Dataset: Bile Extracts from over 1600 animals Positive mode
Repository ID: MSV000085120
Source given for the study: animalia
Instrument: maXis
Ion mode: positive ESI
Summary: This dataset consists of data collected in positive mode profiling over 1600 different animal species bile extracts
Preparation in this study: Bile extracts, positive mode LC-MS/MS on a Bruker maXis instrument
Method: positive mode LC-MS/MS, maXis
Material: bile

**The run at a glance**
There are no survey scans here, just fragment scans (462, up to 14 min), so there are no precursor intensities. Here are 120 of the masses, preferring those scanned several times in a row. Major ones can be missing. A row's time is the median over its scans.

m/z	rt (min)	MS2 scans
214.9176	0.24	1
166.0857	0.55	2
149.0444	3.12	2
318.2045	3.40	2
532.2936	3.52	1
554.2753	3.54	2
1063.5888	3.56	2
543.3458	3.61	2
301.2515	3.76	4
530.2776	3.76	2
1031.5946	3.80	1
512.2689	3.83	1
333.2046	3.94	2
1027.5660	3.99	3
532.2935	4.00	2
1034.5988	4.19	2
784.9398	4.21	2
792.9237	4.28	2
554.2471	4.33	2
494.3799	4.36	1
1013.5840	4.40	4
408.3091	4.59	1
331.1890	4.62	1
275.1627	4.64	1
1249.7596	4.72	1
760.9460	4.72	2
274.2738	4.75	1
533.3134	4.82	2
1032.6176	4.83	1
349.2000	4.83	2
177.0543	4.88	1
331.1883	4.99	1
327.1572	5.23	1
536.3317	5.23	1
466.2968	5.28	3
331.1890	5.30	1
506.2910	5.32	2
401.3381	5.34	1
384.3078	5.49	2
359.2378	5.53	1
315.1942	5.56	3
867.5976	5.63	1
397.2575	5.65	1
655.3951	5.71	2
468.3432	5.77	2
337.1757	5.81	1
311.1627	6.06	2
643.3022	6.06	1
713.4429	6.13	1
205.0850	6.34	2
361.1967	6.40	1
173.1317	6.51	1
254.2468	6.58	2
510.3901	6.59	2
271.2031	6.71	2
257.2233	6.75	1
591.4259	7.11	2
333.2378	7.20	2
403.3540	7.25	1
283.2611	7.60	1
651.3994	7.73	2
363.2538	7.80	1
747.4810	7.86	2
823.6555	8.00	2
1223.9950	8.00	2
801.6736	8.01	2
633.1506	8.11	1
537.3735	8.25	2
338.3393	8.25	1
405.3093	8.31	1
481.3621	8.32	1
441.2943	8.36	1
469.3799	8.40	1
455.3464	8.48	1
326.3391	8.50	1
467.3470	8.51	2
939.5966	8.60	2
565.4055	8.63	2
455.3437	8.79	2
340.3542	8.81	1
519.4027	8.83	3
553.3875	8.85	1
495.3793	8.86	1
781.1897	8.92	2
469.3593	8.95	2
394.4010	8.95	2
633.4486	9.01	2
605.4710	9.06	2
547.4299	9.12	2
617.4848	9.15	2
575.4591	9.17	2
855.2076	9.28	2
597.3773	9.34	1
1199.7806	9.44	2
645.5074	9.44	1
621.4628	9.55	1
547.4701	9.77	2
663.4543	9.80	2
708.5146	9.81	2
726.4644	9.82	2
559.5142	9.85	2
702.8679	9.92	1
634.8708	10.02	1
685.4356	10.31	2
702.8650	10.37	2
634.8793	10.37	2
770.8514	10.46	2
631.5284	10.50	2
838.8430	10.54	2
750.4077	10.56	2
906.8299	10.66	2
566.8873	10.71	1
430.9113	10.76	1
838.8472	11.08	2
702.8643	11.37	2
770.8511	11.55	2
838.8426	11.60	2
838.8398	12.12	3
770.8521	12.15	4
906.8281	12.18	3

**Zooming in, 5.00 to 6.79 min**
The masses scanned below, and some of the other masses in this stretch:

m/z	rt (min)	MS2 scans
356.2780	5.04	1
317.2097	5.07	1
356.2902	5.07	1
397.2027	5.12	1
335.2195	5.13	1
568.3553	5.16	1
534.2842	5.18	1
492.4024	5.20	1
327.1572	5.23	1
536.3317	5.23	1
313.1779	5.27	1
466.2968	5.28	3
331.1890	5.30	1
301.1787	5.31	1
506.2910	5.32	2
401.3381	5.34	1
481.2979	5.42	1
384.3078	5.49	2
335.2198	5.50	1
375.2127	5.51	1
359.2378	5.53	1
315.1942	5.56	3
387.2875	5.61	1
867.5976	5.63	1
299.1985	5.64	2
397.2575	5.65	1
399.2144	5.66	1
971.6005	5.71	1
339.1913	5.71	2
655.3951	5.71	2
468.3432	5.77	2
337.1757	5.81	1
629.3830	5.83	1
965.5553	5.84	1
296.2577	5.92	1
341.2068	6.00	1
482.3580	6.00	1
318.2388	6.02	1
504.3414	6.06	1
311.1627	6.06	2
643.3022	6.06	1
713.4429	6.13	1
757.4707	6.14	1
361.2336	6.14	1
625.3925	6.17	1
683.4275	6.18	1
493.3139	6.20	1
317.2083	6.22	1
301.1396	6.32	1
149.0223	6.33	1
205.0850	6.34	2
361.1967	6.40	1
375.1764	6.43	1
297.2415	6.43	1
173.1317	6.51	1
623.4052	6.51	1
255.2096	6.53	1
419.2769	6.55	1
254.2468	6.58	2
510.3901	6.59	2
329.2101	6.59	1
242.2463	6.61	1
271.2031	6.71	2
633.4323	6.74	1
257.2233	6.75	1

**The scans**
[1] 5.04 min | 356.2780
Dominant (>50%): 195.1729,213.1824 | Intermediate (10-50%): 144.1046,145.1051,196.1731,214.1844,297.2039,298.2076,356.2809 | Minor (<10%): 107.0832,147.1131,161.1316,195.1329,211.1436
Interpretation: Ion formula C20H38NO4+; adduct and structure open. Class: Fatty Acyls.
Annotated peaks: 161.1316 C12H17+; 195.1729 C13H23O+; 213.1824 C13H25O2+; 297.2039 C17H29O4+ (C3H9N lost); 356.2809 precursor

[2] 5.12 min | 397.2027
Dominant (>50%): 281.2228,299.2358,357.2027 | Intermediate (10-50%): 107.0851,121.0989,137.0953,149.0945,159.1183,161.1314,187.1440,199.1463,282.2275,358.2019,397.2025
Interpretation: Tentative composition C21H33O5S+. Class: Steroids and steroid derivatives.
Chance of each structure for C21H32O5S [M+H]+: pregnenolone sulfate, CC(=O)C1CCC2C3CC=C4CC(OS(=O)(=O)O)CCC4(C)C3CCC12C (0.28); other (0.72)
Annotated peaks: 107.0851 C8H11+; 137.0953 C9H13O+; 149.0945 C10H13O+; 161.1314 C12H17+; 199.1463 C15H19+; 299.2358 C21H31O+ (H2O4S lost); 397.2025 precursor

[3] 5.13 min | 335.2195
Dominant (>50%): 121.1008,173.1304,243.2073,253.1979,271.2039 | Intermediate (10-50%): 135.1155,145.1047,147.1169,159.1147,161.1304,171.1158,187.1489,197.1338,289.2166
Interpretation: Ion C20H31O4+, likely [M+H]+ of C20H30O4; structure open.
Chance of each structure for C20H30O4 [M+H]+: C=CC1(C)CC(O)C2(CCC3C(C)(C(=O)O)CCCC3(C)C2=O)C1 (0.17); CC1(C(=O)O)CCCC2(C)C3CCC4CC3(CCC12)CC4C(=O)O (0.10); Agathic acid, C=C1CCC2C(C)(C(=O)O)CCCC2(C)C1CCC(C)=CC(=O)O (0.05); CC12CCC3C4(C)CCCC(C)(C(=O)O)C4CCC3(C1)C(O)C2=O (0.04); CC1C(=O)C23CCC4C(C)(C(=O)O)CCCC4(C)C2(O)CCC1C3 (0.04); other (0.60)
Annotated peaks: 121.1008 C9H13+; 135.1155 C10H15+; 147.1169 C11H15+; 159.1147 C12H15+; 161.1304 C12H17+; 171.1158 C13H15+; 173.1304 C13H17+; 187.1489 C14H19+; 271.2039 C19H27O+ (CH2O2 + H2O lost); 289.2166 C19H29O2+ (CH2O2 lost)

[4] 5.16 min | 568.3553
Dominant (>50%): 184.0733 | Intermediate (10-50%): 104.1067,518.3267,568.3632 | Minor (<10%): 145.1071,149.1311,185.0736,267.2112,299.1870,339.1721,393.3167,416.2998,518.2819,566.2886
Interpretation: Tentative composition C27H55NO9P+. This scan alone may not settle the call.
Annotated peaks: 104.1067 C5H14NO+; 149.1311 C11H17+; 267.2112 C20H27+; 299.1870 C16H27O5+; 416.2998 C22H42NO6+; 568.3632 precursor

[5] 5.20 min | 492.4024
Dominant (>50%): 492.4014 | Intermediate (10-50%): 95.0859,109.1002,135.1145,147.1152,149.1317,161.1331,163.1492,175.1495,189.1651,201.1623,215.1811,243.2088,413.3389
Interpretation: Tentative composition C30H54NO4+.
Annotated peaks: 95.0859 C7H11+; 109.1002 C8H13+; 147.1152 C11H15+; 149.1317 C11H17+; 161.1331 C12H17+; 163.1492 C12H19+; 175.1495 C13H19+; 189.1651 C14H21+; 201.1623 C15H21+; 215.1811 C16H23+; 243.2088 C18H27+; 413.3389 C28H45O2+; 492.4014 precursor

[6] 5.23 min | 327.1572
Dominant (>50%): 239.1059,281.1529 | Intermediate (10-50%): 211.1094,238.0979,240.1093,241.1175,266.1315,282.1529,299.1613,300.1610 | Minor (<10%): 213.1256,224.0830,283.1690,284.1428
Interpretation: Ion formula C20H23O4+; adduct and structure open.
Chance of each structure for C20H22O4 [M+H]+: triptonolide, CC(C)c1ccc2c(c1O)C(=O)CC1C3=C(CCC21C)C(=O)OC3 (0.08); CC(C)c1cc2c(cc1O)C1(C)CCCC3(C)C(=O)OC(=C31)C2=O (0.05); other (0.87)
Annotated peaks: 211.1094 C15H15O+; 213.1256 C15H17O+; 239.1059 C16H15O2+ (C4H8O2 lost); 281.1529 C19H21O2+ (CH2O2 lost); 283.1690 C19H23O2+ (CO2 lost); 299.1613 C19H23O3+ (CO lost)

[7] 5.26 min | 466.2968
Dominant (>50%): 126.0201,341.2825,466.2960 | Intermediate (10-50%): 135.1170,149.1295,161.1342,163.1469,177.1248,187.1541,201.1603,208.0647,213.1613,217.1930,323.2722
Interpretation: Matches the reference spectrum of Taurolithocholic acid. Formula C26H45NO5S, ion [M+H-H2O]+, structure CC(CCC(=O)NCCS(=O)(=O)O)C1CCC2C3CCC4CC(O)CCC4(C)C3CCC12C. The spectrum does not separate it from CC(CCC(=O)NCCS(=O)(=O)O)C1CCC2C3CCC4CCCCC4(C)C3CC(O)C12C.
Annotated peaks: 135.1170 C10H15+; 161.1342 C9H21S+; 163.1469 C12H19+; 208.0647 C7H14NO4S+; 213.1613 C16H21+; 217.1930 C16H25+; 323.2722 C24H35+; 341.2825 C24H37O+; 466.2960 precursor

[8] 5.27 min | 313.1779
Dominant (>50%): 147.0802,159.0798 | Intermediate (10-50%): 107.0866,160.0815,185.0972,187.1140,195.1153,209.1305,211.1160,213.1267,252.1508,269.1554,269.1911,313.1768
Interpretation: Tentative composition C20H25O3+.
Annotated peaks: 107.0866 C8H11+; 147.0802 C10H11O+; 159.0798 C11H11O+; 185.0972 C13H13O+; 195.1153 C15H15+; 209.1305 C16H17+; 213.1267 C15H17O+; 269.1554 C18H21O2+ (C2H4O lost); 269.1911 C19H25O+ (CO2 lost); 313.1768 precursor

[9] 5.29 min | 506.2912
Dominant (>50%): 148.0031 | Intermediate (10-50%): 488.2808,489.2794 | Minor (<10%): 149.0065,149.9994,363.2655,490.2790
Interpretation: Ion C26H45NNaO5S+, likely [M+Na]+ of C26H45NO5S; structure open. Class: Steroids and steroid derivatives.
Chance of each structure for C26H45NO5S [M+Na]+: CC(CCC(=O)NCCS(=O)(=O)O)C1CCC2C3C(O)CC4CCCCC4(C)C3CCC12C (0.08); CC(CCC(=O)NCCS(=O)(=O)O)C1CCC2C3CCC4CC(O)CCC4(C)C3CC(C)C12 (0.04); other (0.88)
Annotated peaks: 488.2808 C26H43NNaO4S+ (H2O lost)

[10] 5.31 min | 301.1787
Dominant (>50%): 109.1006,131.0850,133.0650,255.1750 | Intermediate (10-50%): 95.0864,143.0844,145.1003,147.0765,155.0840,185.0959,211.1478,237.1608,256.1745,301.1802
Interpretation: Ion C19H25O3+, likely [M+H]+ of C19H24O3; structure open.
Chance of each structure for C19H24O3 [M+H]+: Angustanoic acid G, CC(=O)c1ccc2c(c1)CCC1C(C)(C(=O)O)CCCC21C (0.49); other (0.51)
Annotated peaks: 95.0864 C7H11+; 109.1006 C8H13+; 131.0850 C10H11+; 133.0650 C9H9O+; 143.0844 C11H11+; 145.1003 C11H13+; 155.0840 C12H11+; 185.0959 C13H13O+; 211.1478 C16H19+ (C3H6O3 lost); 237.1608 C18H21+ (CH2O2 + H2O lost); 255.1750 C18H23O+ (CH2O2 lost); 301.1802 precursor

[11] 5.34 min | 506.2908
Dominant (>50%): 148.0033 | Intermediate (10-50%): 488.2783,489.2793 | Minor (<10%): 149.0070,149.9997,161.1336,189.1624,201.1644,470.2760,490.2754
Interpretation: Level 2: Taurolithocholic acid | C26H45NO5S | [M+Na]+ | CC(CCC(=O)NCCS(=O)(=O)O)C1CCC2C3CCC4CC(O)CCC4(C)C3CCC12C Alternative with the same formula: CC(CCC(=O)NCCS(=O)(=O)O)C1CCC2C3CCC4CCCCC4(C)C3CC(O)C12C.
Annotated peaks: 488.2783 C26H43NNaO4S+ (H2O lost)

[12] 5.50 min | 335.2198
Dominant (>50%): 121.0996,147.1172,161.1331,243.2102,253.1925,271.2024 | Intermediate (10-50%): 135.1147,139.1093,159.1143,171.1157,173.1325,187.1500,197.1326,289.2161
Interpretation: Ion formula C20H31O4+; adduct and structure open.
Annotated peaks: 121.0996 C9H13+; 147.1172 C11H15+; 161.1331 C12H17+; 171.1157 C13H15+; 173.1325 C13H17+; 187.1500 C14H19+; 243.2102 C18H27+ (C2H4O4 lost); 253.1925 C19H25+; 271.2024 C19H27O+ (CH2O2 + H2O lost); 289.2161 C19H29O2+ (CH2O2 lost)

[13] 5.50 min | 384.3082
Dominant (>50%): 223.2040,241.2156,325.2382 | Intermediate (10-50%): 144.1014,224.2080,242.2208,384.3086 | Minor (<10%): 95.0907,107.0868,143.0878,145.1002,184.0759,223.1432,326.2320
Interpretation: Tentative composition C22H42NO4+. Class: Fatty Acyls.
Annotated peaks: 107.0868 C8H11+; 144.1014 C7H14NO2+; 145.1002 C11H13+; 223.2040 C15H27O+; 241.2156 C15H29O2+; 325.2382 C19H33O4+ (C3H9N lost); 326.2320 C18H32NO4+ (C4H10 lost); 384.3086 precursor

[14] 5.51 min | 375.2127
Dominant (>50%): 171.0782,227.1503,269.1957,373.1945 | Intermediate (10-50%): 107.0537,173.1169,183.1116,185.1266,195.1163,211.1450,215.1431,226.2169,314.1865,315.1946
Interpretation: Neutral losses: C2H4O2 to 315.1946. Formula candidates: C17H31N2O7+, score 0.21. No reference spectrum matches.

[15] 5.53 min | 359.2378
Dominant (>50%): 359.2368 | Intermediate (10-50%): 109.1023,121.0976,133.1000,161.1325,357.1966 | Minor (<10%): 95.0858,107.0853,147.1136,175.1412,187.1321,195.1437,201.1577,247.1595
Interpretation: Tentative composition C17H36NaO6+. Another ion of the same compound would help confirm this.

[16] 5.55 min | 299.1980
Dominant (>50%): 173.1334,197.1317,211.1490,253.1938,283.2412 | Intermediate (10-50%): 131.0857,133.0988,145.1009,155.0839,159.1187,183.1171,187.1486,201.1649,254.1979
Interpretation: Tentative composition C20H27O2+.
Chance of each structure for C20H28O3 [M+H-H2O]+: CC(C)c1ccc2c(c1)C(O)CC1C(C)(C(=O)O)CCCC21C (0.24); other (0.76)
Annotated peaks: 131.0857 C10H11+; 145.1009 C11H13+; 155.0839 C12H11+; 173.1334 C13H17+; 183.1171 C14H15+; 187.1486 C14H19+; 197.1317 C15H17+; 201.1649 C15H21+ (C5H6O2 lost); 211.1490 C16H19+ (C4H8O2 lost); 253.1938 C19H25+ (CH2O2 lost)

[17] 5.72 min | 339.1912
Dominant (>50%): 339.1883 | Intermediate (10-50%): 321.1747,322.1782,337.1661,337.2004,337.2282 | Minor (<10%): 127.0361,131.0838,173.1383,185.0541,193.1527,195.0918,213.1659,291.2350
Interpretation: Tentative composition C20H28NaO3+. This scan alone may not settle the call.

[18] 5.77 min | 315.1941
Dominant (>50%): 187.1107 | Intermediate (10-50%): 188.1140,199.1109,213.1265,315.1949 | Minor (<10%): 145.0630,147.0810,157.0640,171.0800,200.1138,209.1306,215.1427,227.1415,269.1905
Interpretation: Putatively 1,4a-dimethyl-9-oxo-7-propan-2-yl-3,4,10,10a-tetrahydro-2H-phenanthrene-1-carboxylic acid (C20H26O3, [M+H]+): CC(C)c1ccc2c(c1)C(=O)CC1C(C)(C(=O)O)CCCC21C.
Annotated peaks: 145.0630 C10H9O+; 147.0810 C10H11O+; 157.0640 C11H9O+; 171.0800 C12H11O+; 187.1107 C13H15O+; 199.1109 C14H15O+; 209.1306 C16H17+; 213.1265 C15H17O+; 227.1415 C16H19O+ (C4H8O2 lost); 269.1905 C19H25O+ (CH2O2 lost); 315.1949 precursor

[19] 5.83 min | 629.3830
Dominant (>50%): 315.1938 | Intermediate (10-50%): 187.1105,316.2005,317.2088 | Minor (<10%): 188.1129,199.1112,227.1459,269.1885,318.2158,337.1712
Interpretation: Ion formula C40H53O6+; adduct and structure open.
Annotated peaks: 187.1105 C13H15O+; 269.1885 C19H25O+; 315.1938 C20H27O3+; 317.2088 C20H29O3+

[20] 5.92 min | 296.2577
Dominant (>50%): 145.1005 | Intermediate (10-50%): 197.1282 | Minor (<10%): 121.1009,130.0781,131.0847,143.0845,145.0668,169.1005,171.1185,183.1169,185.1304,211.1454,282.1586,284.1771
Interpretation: Formula candidates: C18H34NO2+, score 0.37. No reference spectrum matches.

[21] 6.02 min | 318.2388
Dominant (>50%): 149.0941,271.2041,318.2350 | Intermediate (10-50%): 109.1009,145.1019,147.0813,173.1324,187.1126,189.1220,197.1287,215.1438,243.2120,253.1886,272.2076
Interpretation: Formula candidates: C15H32N3O4+, score 0.16; C20H32NO2+, score 0.14. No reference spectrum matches.

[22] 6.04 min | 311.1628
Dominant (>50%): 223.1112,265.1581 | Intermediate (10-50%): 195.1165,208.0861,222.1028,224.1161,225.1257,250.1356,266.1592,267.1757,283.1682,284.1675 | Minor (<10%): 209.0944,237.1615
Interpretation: Ion formula C20H23O3+; adduct and structure open.
Annotated peaks: 195.1165 C15H15+; 209.0944 C15H13O+; 223.1112 C16H15O+ (C4H8O2 lost); 225.1257 C16H17O+ (C4H6O2 lost); 237.1615 C18H21+ (C2H2O3 lost); 265.1581 C19H21O+ (CH2O2 lost); 267.1757 C19H23O+ (CO2 lost); 283.1682 C19H23O2+ (CO lost)

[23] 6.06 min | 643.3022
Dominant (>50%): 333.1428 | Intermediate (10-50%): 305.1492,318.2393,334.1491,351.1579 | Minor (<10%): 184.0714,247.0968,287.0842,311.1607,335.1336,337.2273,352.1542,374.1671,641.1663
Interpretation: Tentative composition C40H44NaO6+.
Annotated peaks: 247.0968 C14H15O4+; 305.1492 C19H22NaO2+; 333.1428 C20H22NaO3+

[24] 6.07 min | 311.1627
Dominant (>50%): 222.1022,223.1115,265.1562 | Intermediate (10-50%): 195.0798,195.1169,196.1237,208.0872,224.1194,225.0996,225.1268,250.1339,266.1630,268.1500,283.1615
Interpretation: Ion formula C20H23O3+; adduct and structure open.
Annotated peaks: 195.0798 C14H11O+; 195.1169 C15H15+; 223.1115 C16H15O+ (C4H8O2 lost); 225.1268 C16H17O+ (C4H6O2 lost); 265.1562 C19H21O+ (CH2O2 lost)

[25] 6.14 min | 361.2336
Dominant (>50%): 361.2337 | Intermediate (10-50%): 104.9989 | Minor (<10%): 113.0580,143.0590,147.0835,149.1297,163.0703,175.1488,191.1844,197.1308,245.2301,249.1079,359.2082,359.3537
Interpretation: Ion formula C20H34NaO4+; adduct and structure open. Another ion of the same compound would help confirm this.

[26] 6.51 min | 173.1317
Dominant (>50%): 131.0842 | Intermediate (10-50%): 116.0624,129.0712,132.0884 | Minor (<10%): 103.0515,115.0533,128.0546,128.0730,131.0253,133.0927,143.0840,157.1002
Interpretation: Ion formula C13H17+; adduct and structure open.
Chance of each structure for C13H18O [M+H-H2O]+: 4-(4-propan-2-ylphenyl)but-3-en-2-ol, CC(O)C=Cc1ccc(C(C)C)cc1 (0.06); 2-(5,6,7,8-tetrahydronaphthalen-2-yl)propan-2-ol, CC(C)(O)c1ccc2c(c1)CCCC2 (0.05); other (0.89)
Annotated peaks: 115.0533 C9H7+ (C4H10 lost); 129.0712 C10H9+ (C3H8 lost); 131.0842 C10H11+ (C3H6 lost); 143.0840 C11H11+ (C2H6 lost); 157.1002 C12H13+ (CH4 lost)

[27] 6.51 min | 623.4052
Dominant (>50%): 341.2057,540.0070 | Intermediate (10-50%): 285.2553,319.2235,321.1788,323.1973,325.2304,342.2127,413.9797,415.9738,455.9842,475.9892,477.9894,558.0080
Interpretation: Tentative composition C35H57O9+. The selected precursor is its M+2 isotope peak.

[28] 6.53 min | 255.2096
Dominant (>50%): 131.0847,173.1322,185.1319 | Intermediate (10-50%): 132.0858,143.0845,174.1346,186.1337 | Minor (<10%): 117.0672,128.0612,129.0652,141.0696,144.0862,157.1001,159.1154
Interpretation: Ion formula C19H27+; adduct and structure open.
Chance of each structure: 18-Norabieta-8,11,13-trien-4-ol, CC(C)c1ccc2c(c1)CCC1C(C)(O)CCCC21C as [M+H-H2O]+ (0.24); CC1=CCCC2(C)c3ccc(C(C)C)cc3CCC12 as [M+H]+ (in silico) (0.06); CC1=CCC2(C)c3ccc(C(C)C)cc3CCC2C1 as [M+H]+ (0.04); other (0.66)
Annotated peaks: 131.0847 C10H11+; 143.0845 C11H11+; 157.1001 C12H13+ (C7H14 lost); 159.1154 C12H15+ (C7H12 lost); 173.1322 C13H17+ (C6H10 lost); 185.1319 C14H17+ (C5H10 lost)

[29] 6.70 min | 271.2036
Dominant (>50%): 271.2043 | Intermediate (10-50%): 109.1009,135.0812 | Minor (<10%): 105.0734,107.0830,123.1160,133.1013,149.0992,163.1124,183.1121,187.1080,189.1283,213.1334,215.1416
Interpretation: Tentative composition C19H27O+. This scan alone may not settle the call.
Chance of each structure: Dehydroepiandrosterone, CC12CCC3C(CC=C4CC(O)CCC43C)C1CCC2=O as [M+H-H2O]+ (0.27); CC12CCC3C(=CC=C4CCCCC43C)C1CCC2=O as [M+H]+ (0.08); C=C1C(O)CCC2(C)c3ccc(C(C)C)cc3CCC12 as [M+H]+ (0.06); CC(C)c1ccc2c(c1)C(O)CC1C(C)(O)CCCC21C as [M+H-H2O]+ (0.04); other (0.55)
Annotated peaks: 109.1009 C8H13+; 123.1160 C9H15+; 133.1013 C10H13+; 135.0812 C9H11O+; 163.1124 C11H15O+; 189.1283 C13H17O+ (C6H10 lost); 215.1416 C15H19O+ (C4H8 lost); 271.2043 precursor

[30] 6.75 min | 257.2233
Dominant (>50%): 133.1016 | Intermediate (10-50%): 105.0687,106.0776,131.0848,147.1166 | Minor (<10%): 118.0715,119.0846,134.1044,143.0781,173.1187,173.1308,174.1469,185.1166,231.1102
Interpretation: Tentative composition C19H29+. This scan alone may not settle the call.
Annotated peaks: 105.0687 C8H9+; 119.0846 C9H11+; 131.0848 C10H11+; 133.1016 C10H13+; 147.1166 C11H15+; 173.1308 C13H17+ (C6H12 lost)

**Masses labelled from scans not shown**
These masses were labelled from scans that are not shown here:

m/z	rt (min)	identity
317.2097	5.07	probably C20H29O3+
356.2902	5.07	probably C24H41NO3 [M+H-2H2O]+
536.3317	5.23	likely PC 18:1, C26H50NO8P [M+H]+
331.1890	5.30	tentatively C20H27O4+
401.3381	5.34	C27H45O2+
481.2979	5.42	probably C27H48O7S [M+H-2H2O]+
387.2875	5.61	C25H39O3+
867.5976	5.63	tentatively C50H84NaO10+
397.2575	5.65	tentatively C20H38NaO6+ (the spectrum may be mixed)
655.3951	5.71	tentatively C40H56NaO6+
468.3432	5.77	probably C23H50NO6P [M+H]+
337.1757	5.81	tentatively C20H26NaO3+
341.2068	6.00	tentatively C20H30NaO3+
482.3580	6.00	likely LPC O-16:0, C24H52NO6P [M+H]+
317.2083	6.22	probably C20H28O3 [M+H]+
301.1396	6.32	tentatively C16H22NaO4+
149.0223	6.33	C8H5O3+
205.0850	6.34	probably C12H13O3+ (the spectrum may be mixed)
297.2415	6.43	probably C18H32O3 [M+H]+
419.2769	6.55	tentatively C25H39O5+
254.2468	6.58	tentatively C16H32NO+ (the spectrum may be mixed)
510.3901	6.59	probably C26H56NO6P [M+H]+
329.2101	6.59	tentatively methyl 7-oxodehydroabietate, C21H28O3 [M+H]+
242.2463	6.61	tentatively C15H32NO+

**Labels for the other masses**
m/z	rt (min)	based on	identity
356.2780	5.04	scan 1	C20H38NO4+
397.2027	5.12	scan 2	tentatively C21H33O5S+
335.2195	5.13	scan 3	probably C20H30O4 [M+H]+
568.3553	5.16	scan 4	tentatively C27H55NO9P+
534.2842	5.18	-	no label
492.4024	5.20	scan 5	tentatively C30H54NO4+
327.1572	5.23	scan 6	C20H23O4+
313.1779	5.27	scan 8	tentatively C20H25O3+
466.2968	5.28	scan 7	putatively Taurolithocholic acid or an isomer, C26H45NO5S [M+H-H2O]+
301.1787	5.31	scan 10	probably C19H24O3 [M+H]+
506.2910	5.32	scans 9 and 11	putatively Taurolithocholic acid or an isomer, C26H45NO5S [M+Na]+
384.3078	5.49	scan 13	tentatively C22H42NO4+
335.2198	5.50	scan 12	C20H31O4+
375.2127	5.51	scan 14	no label
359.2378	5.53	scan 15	tentatively C17H36NaO6+
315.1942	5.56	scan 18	putatively 1,4a-dimethyl-9-oxo-7-propan-2-yl-3,4,10,10a-tetrahydro-2H-phenanthrene-1-carboxylic acid, C20H26O3 [M+H]+
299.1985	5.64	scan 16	tentatively C20H27O2+
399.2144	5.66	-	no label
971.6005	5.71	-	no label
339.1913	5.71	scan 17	tentatively C20H28NaO3+
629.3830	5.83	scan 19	C40H53O6+
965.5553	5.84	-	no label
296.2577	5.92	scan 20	no label
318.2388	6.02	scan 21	no label
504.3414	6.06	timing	probably [M+Na]+ of the molecule that gives 482.3580 (likely LPC O-16:0)
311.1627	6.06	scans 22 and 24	C20H23O3+
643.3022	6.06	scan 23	tentatively C40H44NaO6+
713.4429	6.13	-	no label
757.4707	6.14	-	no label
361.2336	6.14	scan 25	probably C20H34NaO4+
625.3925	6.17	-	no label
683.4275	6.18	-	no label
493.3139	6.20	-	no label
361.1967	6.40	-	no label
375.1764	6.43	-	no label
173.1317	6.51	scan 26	C13H17+
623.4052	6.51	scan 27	perhaps an isotope peak of C35H57O9+
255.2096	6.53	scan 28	C19H27+
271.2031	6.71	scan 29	tentatively C19H27O+
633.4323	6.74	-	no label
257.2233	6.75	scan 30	tentatively C19H29+

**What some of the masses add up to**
- At 6.00 min, 2 masses probably come from one molecule, likely LPC O-16:0 (C24H52NO6P): 482.3580 [M+H]+ and 504.3414 [M+Na]+.